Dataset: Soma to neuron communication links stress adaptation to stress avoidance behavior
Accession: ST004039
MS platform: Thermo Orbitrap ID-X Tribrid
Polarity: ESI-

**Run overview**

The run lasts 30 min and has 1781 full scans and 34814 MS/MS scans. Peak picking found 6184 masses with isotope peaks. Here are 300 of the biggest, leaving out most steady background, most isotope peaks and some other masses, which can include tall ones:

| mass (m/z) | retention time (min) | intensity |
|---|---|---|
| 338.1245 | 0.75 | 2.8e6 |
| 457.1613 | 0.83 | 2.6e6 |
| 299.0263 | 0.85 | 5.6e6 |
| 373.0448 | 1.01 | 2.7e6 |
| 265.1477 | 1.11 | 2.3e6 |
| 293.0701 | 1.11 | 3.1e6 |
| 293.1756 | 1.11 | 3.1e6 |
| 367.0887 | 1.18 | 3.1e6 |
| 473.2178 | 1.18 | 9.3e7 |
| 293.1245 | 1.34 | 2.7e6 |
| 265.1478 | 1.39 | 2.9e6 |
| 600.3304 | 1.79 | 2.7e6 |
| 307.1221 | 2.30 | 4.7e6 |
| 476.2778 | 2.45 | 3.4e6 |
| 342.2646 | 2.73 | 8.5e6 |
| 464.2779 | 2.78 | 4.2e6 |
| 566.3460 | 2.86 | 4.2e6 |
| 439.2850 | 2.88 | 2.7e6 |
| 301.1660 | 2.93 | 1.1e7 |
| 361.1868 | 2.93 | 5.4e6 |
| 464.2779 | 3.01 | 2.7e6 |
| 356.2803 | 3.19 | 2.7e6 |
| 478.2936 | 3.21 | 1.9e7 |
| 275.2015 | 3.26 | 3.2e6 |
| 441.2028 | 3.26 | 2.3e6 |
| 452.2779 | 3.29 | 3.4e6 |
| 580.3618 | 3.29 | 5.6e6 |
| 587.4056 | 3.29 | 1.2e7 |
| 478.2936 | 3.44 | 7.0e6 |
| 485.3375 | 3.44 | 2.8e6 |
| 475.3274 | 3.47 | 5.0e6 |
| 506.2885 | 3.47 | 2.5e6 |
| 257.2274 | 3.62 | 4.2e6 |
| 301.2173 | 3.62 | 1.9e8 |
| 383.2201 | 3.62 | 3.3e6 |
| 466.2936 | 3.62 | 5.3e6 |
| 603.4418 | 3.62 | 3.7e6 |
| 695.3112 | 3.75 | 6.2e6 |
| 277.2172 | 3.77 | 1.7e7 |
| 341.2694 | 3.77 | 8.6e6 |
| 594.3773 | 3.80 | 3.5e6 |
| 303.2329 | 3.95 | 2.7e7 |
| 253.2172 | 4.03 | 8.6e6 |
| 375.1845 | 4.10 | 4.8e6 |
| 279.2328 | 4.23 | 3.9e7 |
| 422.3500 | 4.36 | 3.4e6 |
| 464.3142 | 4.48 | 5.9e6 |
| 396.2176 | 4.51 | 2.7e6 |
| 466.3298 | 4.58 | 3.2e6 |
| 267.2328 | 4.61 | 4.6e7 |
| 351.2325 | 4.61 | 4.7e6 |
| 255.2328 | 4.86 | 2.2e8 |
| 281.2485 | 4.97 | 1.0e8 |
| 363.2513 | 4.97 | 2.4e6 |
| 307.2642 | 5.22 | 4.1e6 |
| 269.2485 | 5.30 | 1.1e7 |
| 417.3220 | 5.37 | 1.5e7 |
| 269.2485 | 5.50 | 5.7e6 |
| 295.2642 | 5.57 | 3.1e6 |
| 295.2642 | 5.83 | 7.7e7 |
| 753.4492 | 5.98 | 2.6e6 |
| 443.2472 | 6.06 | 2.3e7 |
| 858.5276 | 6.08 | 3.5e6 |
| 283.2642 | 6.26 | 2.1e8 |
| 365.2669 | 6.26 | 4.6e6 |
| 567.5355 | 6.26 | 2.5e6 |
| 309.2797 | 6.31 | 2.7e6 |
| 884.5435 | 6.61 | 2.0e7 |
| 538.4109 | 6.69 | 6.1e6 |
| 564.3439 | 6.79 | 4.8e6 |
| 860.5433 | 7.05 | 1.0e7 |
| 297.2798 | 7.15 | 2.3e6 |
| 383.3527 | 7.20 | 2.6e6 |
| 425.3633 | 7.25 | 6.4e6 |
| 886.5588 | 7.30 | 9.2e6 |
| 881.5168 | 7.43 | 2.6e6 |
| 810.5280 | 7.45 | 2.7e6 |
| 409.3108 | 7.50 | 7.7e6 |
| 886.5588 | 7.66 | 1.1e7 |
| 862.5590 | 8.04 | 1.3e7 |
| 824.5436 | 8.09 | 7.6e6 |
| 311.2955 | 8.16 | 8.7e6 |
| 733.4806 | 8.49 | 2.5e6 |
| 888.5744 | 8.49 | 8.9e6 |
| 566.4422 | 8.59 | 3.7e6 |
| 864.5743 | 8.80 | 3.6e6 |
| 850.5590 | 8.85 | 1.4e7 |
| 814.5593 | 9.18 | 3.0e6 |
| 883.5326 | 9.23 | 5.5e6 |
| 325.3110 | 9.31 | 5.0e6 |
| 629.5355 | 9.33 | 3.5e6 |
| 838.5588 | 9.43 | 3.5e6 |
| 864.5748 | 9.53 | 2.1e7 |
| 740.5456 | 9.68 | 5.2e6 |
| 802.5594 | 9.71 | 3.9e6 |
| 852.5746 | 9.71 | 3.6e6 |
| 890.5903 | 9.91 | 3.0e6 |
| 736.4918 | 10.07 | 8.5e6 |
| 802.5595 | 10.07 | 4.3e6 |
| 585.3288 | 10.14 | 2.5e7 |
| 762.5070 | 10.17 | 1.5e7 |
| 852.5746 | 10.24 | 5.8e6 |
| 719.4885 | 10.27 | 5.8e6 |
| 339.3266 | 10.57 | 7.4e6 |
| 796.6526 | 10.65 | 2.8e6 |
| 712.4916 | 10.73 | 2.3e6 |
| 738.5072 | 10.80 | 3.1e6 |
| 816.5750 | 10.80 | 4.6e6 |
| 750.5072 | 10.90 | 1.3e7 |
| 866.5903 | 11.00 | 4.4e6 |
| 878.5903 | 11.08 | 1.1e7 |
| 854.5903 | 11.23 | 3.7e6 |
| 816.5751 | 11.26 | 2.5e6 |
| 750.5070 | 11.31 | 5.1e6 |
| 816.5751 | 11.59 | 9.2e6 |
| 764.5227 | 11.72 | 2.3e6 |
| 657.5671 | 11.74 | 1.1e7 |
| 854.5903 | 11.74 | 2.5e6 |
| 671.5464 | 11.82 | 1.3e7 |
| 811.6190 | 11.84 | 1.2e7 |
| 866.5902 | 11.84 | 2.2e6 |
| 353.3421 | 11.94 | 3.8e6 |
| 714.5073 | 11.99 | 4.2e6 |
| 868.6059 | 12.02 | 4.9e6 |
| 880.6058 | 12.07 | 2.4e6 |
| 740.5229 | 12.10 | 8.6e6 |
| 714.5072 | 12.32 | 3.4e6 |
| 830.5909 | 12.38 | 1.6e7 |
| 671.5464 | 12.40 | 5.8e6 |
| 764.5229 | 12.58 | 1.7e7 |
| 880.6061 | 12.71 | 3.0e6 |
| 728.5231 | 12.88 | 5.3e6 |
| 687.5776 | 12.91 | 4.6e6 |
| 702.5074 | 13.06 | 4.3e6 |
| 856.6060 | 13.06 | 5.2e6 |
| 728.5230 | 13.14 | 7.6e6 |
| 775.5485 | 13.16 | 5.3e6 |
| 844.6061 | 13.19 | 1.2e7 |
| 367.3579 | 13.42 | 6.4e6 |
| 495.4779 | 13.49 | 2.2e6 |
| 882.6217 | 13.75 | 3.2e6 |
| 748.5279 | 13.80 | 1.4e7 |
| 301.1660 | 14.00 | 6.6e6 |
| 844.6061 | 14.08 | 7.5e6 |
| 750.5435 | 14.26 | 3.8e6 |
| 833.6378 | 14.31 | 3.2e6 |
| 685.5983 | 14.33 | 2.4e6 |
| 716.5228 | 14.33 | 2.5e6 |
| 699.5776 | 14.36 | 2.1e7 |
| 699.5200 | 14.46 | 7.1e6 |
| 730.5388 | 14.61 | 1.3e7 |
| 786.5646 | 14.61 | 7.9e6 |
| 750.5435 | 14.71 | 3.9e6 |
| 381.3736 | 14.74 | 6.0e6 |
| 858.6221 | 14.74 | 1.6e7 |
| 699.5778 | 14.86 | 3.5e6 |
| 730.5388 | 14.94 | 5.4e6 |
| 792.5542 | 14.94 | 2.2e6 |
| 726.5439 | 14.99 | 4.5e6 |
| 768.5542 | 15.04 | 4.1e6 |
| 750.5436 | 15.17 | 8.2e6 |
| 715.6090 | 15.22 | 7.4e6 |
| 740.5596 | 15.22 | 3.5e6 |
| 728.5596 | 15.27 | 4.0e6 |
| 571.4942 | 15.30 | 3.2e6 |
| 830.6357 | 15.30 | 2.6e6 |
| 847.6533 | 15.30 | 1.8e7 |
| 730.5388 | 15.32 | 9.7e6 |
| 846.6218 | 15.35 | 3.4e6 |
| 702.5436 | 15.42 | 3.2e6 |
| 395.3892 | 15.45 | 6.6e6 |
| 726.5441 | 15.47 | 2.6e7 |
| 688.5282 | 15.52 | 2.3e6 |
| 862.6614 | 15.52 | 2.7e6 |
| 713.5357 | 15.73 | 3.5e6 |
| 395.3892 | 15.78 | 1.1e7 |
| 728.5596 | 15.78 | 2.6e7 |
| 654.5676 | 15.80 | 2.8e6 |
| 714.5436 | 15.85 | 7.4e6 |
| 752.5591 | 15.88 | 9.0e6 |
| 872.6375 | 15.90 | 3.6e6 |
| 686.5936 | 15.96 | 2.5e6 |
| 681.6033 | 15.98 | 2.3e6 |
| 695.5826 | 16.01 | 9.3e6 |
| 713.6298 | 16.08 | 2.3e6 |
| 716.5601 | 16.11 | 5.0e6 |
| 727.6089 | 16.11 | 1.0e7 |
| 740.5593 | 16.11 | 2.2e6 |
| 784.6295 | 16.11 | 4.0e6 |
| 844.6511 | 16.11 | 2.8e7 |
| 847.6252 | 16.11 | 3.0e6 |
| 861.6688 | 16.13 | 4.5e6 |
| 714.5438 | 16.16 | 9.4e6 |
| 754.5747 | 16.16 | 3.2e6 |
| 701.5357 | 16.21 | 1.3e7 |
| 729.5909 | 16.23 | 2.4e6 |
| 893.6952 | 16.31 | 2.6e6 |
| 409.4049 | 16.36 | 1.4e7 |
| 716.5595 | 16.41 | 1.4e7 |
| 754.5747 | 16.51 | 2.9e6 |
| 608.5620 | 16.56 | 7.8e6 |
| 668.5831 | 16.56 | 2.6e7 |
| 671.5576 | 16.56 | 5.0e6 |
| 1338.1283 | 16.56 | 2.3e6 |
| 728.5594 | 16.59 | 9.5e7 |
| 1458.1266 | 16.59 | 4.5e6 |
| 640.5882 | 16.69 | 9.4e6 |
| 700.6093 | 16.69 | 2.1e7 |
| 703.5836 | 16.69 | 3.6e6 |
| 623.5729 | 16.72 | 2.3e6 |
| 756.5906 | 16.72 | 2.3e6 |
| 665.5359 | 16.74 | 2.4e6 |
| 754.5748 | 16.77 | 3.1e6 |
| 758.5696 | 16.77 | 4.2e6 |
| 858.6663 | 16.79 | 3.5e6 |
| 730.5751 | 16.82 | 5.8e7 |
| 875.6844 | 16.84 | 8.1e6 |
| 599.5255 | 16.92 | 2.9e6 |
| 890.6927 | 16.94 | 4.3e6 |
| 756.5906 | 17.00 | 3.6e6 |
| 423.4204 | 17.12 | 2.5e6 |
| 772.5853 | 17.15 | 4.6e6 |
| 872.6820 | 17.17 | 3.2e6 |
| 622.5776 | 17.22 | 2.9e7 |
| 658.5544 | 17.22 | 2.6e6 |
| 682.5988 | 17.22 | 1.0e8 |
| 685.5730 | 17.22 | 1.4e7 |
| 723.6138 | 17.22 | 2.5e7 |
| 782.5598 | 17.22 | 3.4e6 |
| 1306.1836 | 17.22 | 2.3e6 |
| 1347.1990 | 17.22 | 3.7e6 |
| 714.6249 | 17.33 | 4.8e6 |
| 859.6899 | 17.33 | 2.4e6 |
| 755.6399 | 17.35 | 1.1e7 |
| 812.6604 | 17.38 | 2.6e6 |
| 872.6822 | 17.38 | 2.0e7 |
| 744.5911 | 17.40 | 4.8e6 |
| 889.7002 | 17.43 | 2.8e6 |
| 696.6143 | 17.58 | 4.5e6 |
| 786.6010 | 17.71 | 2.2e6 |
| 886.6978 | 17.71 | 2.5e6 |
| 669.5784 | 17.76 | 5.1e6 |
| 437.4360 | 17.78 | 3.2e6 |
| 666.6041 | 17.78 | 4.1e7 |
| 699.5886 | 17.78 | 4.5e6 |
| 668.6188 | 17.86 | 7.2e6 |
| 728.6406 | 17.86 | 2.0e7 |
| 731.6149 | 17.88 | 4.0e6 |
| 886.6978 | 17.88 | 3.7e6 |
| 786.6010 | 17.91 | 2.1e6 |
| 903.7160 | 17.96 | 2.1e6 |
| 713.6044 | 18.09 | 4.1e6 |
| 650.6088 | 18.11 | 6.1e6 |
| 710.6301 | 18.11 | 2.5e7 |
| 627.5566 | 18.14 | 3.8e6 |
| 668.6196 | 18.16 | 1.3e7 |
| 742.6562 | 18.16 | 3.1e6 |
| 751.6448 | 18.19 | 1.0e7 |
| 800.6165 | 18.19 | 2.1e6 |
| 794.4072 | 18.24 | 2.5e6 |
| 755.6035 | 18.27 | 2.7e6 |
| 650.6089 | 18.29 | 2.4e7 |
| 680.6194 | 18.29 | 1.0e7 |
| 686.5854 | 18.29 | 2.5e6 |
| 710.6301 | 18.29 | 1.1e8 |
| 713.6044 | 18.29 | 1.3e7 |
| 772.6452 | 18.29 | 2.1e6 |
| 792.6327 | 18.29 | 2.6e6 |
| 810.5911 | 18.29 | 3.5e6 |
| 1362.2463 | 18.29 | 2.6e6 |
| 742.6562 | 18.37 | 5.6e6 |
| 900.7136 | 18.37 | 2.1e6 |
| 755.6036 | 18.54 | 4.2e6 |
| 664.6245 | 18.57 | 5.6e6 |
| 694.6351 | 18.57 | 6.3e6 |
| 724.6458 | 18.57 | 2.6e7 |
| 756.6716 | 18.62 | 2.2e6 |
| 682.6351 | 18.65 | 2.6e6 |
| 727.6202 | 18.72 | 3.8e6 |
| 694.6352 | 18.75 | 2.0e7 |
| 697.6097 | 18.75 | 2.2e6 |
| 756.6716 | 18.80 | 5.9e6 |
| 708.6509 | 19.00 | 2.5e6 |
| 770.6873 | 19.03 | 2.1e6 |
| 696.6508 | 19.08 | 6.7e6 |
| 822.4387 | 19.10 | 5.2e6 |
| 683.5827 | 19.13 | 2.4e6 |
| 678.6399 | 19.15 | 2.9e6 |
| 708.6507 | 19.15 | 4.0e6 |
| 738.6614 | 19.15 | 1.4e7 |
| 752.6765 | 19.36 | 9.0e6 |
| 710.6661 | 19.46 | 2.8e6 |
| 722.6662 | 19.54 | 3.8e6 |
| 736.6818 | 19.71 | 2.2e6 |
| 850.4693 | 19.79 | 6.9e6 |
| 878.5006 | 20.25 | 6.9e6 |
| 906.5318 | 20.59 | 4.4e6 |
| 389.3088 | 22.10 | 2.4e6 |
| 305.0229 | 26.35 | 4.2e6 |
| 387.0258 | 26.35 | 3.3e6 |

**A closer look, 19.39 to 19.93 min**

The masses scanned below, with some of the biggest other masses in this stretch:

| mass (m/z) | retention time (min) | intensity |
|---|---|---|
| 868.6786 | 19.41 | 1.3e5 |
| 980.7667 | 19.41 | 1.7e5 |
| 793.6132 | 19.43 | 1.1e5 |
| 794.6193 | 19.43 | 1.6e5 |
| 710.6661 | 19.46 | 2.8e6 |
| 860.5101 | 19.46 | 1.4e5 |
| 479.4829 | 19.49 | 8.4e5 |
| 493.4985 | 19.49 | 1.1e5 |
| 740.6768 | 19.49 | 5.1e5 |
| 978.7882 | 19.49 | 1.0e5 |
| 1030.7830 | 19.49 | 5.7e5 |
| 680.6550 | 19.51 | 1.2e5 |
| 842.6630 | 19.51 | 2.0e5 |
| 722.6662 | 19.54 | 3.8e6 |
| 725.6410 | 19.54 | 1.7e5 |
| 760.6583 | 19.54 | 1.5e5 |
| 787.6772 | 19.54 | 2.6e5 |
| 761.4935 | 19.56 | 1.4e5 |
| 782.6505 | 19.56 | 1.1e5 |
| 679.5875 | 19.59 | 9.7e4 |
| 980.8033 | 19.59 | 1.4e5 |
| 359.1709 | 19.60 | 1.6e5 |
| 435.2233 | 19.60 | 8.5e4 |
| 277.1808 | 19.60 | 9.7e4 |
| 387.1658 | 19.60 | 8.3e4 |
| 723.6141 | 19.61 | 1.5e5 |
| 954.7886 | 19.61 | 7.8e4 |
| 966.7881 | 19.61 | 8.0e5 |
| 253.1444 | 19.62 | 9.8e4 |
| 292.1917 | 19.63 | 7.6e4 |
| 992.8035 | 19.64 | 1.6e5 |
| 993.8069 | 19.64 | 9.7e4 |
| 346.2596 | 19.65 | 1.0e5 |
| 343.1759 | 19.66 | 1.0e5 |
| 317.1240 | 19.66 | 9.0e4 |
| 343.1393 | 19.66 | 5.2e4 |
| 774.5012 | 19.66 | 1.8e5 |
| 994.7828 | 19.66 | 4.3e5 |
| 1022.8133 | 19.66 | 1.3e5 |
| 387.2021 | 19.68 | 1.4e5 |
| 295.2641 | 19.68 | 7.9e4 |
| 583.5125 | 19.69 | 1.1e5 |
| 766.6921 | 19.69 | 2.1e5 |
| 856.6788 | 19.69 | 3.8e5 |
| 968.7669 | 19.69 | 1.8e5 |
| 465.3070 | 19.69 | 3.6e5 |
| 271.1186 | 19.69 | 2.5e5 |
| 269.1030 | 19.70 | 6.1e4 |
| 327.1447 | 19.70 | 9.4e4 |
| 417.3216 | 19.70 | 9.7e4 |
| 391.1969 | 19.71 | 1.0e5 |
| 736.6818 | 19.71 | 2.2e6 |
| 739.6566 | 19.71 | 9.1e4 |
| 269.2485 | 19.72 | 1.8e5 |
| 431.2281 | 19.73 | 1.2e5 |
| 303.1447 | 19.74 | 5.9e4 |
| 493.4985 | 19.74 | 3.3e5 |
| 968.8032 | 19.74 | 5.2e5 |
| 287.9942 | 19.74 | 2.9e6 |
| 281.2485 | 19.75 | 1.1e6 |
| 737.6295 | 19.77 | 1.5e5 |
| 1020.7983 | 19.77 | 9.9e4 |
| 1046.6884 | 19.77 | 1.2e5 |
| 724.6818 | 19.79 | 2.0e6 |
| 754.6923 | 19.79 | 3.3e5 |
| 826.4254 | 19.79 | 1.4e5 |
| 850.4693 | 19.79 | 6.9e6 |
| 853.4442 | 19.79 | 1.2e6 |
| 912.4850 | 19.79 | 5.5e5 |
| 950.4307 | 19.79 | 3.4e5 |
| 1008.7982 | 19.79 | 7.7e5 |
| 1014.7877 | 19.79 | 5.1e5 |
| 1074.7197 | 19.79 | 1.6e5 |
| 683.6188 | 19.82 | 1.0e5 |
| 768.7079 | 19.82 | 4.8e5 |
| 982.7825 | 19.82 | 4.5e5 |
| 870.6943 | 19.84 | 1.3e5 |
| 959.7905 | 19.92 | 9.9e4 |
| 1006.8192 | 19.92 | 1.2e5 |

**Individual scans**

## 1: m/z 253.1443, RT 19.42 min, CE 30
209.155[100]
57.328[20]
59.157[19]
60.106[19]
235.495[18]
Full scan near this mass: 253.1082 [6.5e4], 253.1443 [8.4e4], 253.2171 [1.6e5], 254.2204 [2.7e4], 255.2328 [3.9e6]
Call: C14H21O4-; most likely C14H22O4 as [M-H]-. No structure assigned. A better scan would help confirm this. The spectrum may be mixed.
Peak formulas, by exact mass: 209.155 C13H21O2- loss of CO2
Possible structures for C14H22O4 [M-H]- (probability): 25% C=C1C(=O)OC(CCCCCCCC)C1C(=O)O; 75% other

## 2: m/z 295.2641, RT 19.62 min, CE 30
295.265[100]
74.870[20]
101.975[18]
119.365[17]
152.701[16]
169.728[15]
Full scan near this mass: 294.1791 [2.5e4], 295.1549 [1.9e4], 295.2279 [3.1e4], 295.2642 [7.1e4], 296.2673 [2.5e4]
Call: Best ion formula, uncertain: C19H35O2-. Possibly formed in the source.

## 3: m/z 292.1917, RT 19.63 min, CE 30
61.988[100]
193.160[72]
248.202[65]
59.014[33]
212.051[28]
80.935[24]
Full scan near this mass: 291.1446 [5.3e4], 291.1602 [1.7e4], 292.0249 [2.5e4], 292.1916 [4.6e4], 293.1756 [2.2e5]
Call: Best ion formula, uncertain: C17H26NO3-. This ion alone may not settle the call. The spectrum may be mixed.
Peak formulas, by exact mass: 59.014 C2H3O2-; 193.160 C13H21O- loss of C4H5NO2; 248.202 C16H26NO- loss of CO2

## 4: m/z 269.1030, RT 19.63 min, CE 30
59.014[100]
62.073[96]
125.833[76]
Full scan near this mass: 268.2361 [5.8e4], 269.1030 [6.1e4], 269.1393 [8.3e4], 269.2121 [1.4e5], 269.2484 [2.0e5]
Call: Best ion formula, uncertain: C13H17O6-. This ion alone may not settle the call. The spectrum may be mixed.

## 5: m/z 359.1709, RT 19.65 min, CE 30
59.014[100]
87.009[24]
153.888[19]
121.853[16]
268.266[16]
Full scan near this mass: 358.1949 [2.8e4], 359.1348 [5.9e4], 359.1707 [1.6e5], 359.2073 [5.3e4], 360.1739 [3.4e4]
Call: Best ion formula, uncertain: C17H27O8-.
Peak formulas, by exact mass: 59.014 C2H3O2-; 87.009 C3H3O3-

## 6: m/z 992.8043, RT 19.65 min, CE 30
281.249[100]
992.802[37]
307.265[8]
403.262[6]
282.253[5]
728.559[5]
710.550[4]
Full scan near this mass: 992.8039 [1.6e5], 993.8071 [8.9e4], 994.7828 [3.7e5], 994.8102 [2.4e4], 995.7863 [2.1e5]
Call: C59H111NO8P-; most likely C59H112NO8P as [M-H]-. No structure assigned.
Peak formulas, by exact mass: 281.249 C18H33O2-; 307.265 C20H35O2-; 403.262 C21H40O5P-; 710.550 C41H77NO6P-; 728.559 C41H79NO7P-; 992.802 precursor
Possible structures for C59H112NO8P [M-H]- (probability): 15% CCCCCCC=CCCCCCCCCCC(=O)NCCOP(=O)(O)OCC(COC=CCCCCCCCCCCCCCCCC)OC(=O)CCCCC=CCCCCCCCCCCC; 85% other

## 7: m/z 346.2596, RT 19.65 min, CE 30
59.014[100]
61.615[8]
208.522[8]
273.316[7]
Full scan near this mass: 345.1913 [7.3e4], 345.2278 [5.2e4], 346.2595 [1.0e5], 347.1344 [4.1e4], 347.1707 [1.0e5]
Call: Ion formula C18H36NO5-; adduct and structure open. A better scan would help confirm this.
Peak formulas, by exact mass: 59.014 C2H3O2-

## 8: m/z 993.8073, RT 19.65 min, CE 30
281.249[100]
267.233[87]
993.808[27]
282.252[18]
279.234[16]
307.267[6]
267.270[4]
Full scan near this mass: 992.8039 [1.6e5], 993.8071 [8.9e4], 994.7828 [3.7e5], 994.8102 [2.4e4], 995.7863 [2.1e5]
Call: Tentatively CCCCCCCCC=CCCCCCCCCCCC=COCC(COP(=O)(O)OCCNC(=O)CCCCCCCCCCCCC)OC(=O)CCCCC=CCCCCCCCCCCC or a related isomer (C59H112NO8P, [M-H]-). Likely class: Glycerophospholipids. What was isolated is the M+1 isotope of that ion.

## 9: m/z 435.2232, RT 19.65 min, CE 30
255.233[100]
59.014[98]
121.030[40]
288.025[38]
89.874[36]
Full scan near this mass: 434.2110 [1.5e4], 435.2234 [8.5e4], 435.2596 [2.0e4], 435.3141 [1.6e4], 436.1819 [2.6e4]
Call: Best ion formula, uncertain: C20H35O10-. A better scan would help confirm this.
Peak formulas, by exact mass: 59.014 C2H3O2-; 121.030 C7H5O2-; 255.233 C16H31O2-

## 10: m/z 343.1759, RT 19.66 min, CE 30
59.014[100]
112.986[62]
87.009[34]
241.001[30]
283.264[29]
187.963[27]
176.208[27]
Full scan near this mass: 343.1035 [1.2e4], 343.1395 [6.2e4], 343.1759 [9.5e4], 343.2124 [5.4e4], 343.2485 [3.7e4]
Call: Best ion formula, uncertain: C17H27O7-. Some main peaks are unassigned, so the spectrum may be mixed. The spectrum may be mixed.

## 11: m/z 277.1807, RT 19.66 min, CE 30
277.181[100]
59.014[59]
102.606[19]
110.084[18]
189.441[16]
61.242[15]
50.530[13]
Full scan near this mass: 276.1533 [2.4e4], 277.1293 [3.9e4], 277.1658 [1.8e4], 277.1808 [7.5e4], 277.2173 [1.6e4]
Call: Ion formula C17H25O3-; adduct and structure open. A better scan would help confirm this. The spectrum may be mixed.

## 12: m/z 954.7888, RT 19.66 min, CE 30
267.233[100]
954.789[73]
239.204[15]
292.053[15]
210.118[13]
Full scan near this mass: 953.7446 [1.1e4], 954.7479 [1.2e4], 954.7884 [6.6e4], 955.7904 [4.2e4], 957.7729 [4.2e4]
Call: Likely the lipid PC 48:1 (C56H110NO8P, [M-H]-).
Peak formulas, by exact mass: 267.233 C17H31O2-; 954.789 precursor

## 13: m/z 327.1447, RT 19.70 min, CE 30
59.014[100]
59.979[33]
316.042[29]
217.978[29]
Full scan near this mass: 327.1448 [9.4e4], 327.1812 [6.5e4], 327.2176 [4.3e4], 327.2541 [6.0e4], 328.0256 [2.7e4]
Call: Best ion formula, uncertain: C16H23O7-. The spectrum may be mixed.
Peak formulas, by exact mass: 59.014 C2H3O2-

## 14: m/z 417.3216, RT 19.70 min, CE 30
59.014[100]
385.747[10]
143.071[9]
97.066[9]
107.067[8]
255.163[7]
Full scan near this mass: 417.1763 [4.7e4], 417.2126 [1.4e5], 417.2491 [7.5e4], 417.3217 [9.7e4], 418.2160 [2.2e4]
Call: Best ion formula, uncertain: C23H45O6-. The spectrum may be mixed.
Peak formulas, by exact mass: 59.014 C2H3O2-; 97.066 C6H9O-; 143.071 C7H11O3-

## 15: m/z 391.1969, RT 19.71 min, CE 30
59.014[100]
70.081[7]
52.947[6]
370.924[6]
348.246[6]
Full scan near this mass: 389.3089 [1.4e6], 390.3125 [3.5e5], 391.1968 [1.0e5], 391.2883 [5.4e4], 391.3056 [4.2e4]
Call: Best ion formula, uncertain: C18H31O9-. The spectrum may be mixed.
Peak formulas, by exact mass: 59.014 C2H3O2-

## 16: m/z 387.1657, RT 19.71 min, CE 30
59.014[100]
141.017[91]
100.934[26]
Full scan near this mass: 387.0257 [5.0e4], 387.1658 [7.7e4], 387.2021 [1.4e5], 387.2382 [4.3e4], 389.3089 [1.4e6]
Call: Best ion formula, uncertain: C18H27O9-. A better scan would help confirm this. The spectrum may be mixed.

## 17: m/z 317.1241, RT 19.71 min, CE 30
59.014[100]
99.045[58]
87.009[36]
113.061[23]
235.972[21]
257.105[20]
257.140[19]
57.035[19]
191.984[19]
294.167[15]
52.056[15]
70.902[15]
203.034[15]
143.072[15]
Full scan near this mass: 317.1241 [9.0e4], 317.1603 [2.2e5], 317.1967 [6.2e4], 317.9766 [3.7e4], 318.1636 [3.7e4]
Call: Best ion formula, uncertain: C14H21O8-. The spectrum may be mixed.
Peak formulas, by exact mass: 57.035 C3H5O-; 59.014 C2H3O2-; 87.009 C3H3O3-; 99.045 C5H7O2-; 113.061 C6H9O2-; 143.072 C7H11O3-

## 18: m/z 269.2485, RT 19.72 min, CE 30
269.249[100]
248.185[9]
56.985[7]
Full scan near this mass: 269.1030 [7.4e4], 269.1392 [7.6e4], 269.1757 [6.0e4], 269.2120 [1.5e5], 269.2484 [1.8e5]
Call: Best ion formula, uncertain: C17H33O2-. A better scan would help confirm this. The spectrum may be mixed.

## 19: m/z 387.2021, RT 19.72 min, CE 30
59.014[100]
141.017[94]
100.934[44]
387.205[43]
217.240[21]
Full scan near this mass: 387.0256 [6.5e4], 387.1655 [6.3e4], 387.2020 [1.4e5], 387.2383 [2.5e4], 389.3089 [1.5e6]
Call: Best ion formula, uncertain: C19H31O8-. A better scan would help confirm this. Some main peaks are unassigned, so the spectrum may be mixed. The spectrum may be mixed.

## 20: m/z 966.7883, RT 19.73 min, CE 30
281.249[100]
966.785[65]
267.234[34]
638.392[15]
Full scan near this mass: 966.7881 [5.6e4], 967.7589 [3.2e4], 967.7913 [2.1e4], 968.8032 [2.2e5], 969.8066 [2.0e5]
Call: C57H109NO8P-; most likely C57H110NO8P as [M-H]-. No structure assigned.
Peak formulas, by exact mass: 281.249 C18H33O2-; 966.785 precursor
Possible structures for C57H110NO8P [M-H]- (probability): 9% CCCCCCCCC=CCCCCCCCC(=O)OC(COC=CCCCCCCCCCCCCCCCC)COP(=O)(O)OCCNC(=O)CCCCCCCCCCCCCCC; 3% CCCCCCCCCCCC=CCCCCC(=O)OC(COC=CCCCCCCCCCCCCCCCCCCCCCCCCCC)COP(=O)(O)OCCNC(=O)CCCCC; 88% other

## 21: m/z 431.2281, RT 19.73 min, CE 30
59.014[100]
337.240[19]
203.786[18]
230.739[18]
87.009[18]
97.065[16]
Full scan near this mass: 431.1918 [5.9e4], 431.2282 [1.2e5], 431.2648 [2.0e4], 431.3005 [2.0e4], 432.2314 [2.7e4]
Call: Ion formula C21H35O9-; adduct and structure open. A better scan would help confirm this. The spectrum may be mixed.
Peak formulas, by exact mass: 59.014 C2H3O2-; 87.009 C3H3O3-; 97.065 C6H9O-

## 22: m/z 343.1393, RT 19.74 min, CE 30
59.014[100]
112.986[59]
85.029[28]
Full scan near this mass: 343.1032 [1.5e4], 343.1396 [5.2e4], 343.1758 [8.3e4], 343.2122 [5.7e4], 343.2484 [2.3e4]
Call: Best ion formula, uncertain: C16H23O8-. The spectrum may be mixed.
Peak formulas, by exact mass: 59.014 C2H3O2-; 85.029 C4H5O2-

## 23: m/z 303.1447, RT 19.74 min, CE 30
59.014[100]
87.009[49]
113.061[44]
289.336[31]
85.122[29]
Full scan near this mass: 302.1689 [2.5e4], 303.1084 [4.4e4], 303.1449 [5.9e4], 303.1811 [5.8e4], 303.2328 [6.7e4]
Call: Best ion formula, uncertain: C14H23O7-. The spectrum may be mixed.
Peak formulas, by exact mass: 59.014 C2H3O2-; 87.009 C3H3O3-; 113.061 C6H9O2-

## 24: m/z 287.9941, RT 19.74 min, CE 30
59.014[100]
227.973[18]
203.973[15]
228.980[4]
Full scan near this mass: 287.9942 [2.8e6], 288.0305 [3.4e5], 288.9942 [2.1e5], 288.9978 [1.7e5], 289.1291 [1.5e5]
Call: Tentative formulas, best first: C8H8N3O5P2- 0.54. The first would be C8H9N3O5P2 as [M-H]-. Under C8H8N3O5P2-: fragment formulas: 227.973 C6H4N3O3P2-, 203.973 C4H4N3O3P2-, 59.014 C2H3O2-. Neutral losses: C2H4O2 to 227.973.

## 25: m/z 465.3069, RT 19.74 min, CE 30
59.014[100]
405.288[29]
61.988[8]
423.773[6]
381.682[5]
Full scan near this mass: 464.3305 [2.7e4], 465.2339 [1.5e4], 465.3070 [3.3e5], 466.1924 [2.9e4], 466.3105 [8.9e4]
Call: Tentative formulas, best first: C24H41N4O5- 0.11.

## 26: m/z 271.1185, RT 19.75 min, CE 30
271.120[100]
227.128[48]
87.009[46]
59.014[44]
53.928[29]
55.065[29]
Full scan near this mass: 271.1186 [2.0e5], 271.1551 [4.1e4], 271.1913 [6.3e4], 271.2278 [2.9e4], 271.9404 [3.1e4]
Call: Best ion formula, uncertain: C13H19O6-.
Peak formulas, by exact mass: 59.014 C2H3O2-; 87.009 C3H3O3-; 227.128 C12H19O4- loss of CO2; 271.120 precursor
Possible structures for C13H20O6 [M-H]- (probability): 9% 6-Acetoxy-piliformic-acid, CC(=O)OCCCCCC=C(C(=O)O)C(C)C(=O)O; 9% Asperitaconic acid B, C=C(C(=O)O)C(CCCCCCOC(C)=O)C(=O)O; 82% other

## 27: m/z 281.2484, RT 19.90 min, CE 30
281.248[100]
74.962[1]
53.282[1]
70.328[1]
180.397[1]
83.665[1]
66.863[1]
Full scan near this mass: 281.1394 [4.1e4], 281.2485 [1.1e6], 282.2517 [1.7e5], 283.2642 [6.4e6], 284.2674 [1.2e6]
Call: Best ion formula, uncertain: C18H33O2-. Possibly formed in the source.

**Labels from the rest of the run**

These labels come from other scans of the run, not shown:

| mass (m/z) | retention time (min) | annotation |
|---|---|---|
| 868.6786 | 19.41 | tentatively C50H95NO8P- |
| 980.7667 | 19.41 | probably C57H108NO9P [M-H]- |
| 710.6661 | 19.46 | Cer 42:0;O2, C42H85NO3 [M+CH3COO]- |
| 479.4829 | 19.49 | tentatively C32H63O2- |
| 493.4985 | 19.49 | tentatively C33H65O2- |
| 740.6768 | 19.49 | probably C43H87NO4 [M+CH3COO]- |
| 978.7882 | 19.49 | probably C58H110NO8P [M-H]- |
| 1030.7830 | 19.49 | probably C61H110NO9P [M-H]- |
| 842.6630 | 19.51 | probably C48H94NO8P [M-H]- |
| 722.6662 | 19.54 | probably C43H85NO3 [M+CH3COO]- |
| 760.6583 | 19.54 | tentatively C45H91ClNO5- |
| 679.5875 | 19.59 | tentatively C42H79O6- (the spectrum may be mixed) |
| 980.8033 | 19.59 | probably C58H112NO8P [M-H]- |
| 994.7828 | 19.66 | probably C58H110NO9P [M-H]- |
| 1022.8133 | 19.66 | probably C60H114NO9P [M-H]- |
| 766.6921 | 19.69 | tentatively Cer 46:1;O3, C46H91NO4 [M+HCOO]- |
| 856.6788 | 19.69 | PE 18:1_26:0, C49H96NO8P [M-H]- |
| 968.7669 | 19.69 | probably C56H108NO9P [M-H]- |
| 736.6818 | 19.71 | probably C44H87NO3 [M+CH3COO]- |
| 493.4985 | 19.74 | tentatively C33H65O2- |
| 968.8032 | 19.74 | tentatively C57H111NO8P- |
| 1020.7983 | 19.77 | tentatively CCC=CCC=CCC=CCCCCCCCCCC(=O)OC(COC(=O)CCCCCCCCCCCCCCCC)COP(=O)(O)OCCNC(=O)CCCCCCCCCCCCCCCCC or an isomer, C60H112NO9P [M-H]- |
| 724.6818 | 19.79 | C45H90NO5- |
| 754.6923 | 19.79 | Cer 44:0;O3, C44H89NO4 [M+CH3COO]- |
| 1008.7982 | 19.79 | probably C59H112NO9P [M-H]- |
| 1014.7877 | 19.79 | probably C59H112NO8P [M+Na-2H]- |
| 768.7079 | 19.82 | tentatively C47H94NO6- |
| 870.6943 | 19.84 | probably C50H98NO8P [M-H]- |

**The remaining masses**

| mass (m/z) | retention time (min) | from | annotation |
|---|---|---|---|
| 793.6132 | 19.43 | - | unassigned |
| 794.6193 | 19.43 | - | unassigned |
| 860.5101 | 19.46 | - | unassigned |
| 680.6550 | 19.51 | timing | probably [M-H]- of the molecule that gives 740.6768 (C43H87NO4) |
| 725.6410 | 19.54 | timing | probably [M+NO3]- of the molecule that gives 722.6662 (C43H85NO3) |
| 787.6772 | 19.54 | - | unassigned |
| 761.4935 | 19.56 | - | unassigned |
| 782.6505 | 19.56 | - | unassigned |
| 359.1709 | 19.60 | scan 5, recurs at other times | tentatively C17H27O8- (perhaps background, or a peak's tail) |
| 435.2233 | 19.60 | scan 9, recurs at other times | tentatively C20H35O10- (perhaps background, or a peak's tail) |
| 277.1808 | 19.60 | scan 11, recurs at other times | probably C17H25O3- (the spectrum may be mixed) (perhaps background, or a peak's tail) |
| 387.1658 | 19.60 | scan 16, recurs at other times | tentatively C18H27O9- (the spectrum may be mixed) (perhaps background, or a peak's tail) |
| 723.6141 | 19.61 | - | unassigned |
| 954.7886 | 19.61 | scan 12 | likely PC 48:1, C56H110NO8P [M-H]- |
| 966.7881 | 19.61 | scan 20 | probably C57H110NO8P [M-H]- |
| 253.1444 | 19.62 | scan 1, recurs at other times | probably C14H22O4 [M-H]- (the spectrum may be mixed) (perhaps background, or a peak's tail) |
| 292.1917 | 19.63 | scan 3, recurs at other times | tentatively C17H26NO3- (the spectrum may be mixed) (perhaps background, or a peak's tail) |
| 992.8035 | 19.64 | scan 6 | probably C59H112NO8P [M-H]- |
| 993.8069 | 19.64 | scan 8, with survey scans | probably an isotope peak of 992.8035 |
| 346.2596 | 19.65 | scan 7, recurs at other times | probably C18H36NO5- (perhaps background, or a peak's tail) |
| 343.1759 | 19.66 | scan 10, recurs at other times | tentatively C17H27O7- (the spectrum may be mixed) (perhaps background, or a peak's tail) |
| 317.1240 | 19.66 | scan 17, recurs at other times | tentatively C14H21O8- (the spectrum may be mixed) (perhaps background, or a peak's tail) |
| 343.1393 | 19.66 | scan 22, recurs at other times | tentatively C16H23O8- (the spectrum may be mixed) (perhaps background, or a peak's tail) |
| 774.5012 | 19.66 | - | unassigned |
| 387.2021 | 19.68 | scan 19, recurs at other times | tentatively C19H31O8- (the spectrum may be mixed) (perhaps background, or a peak's tail) |
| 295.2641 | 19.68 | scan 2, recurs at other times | tentatively C19H35O2- (perhaps background, or a peak's tail) |
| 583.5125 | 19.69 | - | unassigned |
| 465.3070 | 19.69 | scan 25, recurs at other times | unassigned (perhaps background, or a peak's tail) |
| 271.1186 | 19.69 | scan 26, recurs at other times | tentatively C13H19O6- (perhaps background, or a peak's tail) |
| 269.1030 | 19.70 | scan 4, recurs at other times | tentatively C13H17O6- (the spectrum may be mixed) (perhaps background, or a peak's tail) |
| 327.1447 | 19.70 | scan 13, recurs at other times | tentatively C16H23O7- (the spectrum may be mixed) (perhaps background, or a peak's tail) |
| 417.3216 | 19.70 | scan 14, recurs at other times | tentatively C23H45O6- (the spectrum may be mixed) (perhaps background, or a peak's tail) |
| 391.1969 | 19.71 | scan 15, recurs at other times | tentatively C18H31O9- (the spectrum may be mixed) (perhaps background, or a peak's tail) |
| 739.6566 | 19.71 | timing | probably [M+NO3]- of the molecule that gives 736.6818 (C44H87NO3) |
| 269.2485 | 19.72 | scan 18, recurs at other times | tentatively C17H33O2- (the spectrum may be mixed) (perhaps background, or a peak's tail) |
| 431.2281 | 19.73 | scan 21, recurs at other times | probably C21H35O9- (the spectrum may be mixed) (perhaps background, or a peak's tail) |
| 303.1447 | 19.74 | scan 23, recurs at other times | tentatively C14H23O7- (the spectrum may be mixed) (perhaps background, or a peak's tail) |
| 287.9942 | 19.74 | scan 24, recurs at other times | unassigned (perhaps background, or a peak's tail) |
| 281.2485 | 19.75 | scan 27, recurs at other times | tentatively C18H33O2- (perhaps background, or a peak's tail) |
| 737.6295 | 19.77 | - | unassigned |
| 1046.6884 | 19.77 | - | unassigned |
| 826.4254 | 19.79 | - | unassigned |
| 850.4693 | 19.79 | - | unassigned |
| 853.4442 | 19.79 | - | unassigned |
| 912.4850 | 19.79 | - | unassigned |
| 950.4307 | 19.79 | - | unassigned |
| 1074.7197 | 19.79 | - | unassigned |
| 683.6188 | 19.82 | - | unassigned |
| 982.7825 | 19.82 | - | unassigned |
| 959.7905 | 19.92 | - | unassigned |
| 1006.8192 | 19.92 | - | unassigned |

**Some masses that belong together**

- At 19.49 min, 2 masses probably come from one molecule, C43H87NO4: 740.6768 [M+CH3COO]- and 680.6550 [M-H]-.
- At 19.54 min, 2 masses probably come from one molecule, C43H85NO3: 722.6662 [M+CH3COO]- and 725.6410 [M+NO3]-.
- At 19.71 min, 2 masses probably come from one molecule, C44H87NO3: 736.6818 [M+CH3COO]- and 739.6566 [M+NO3]-.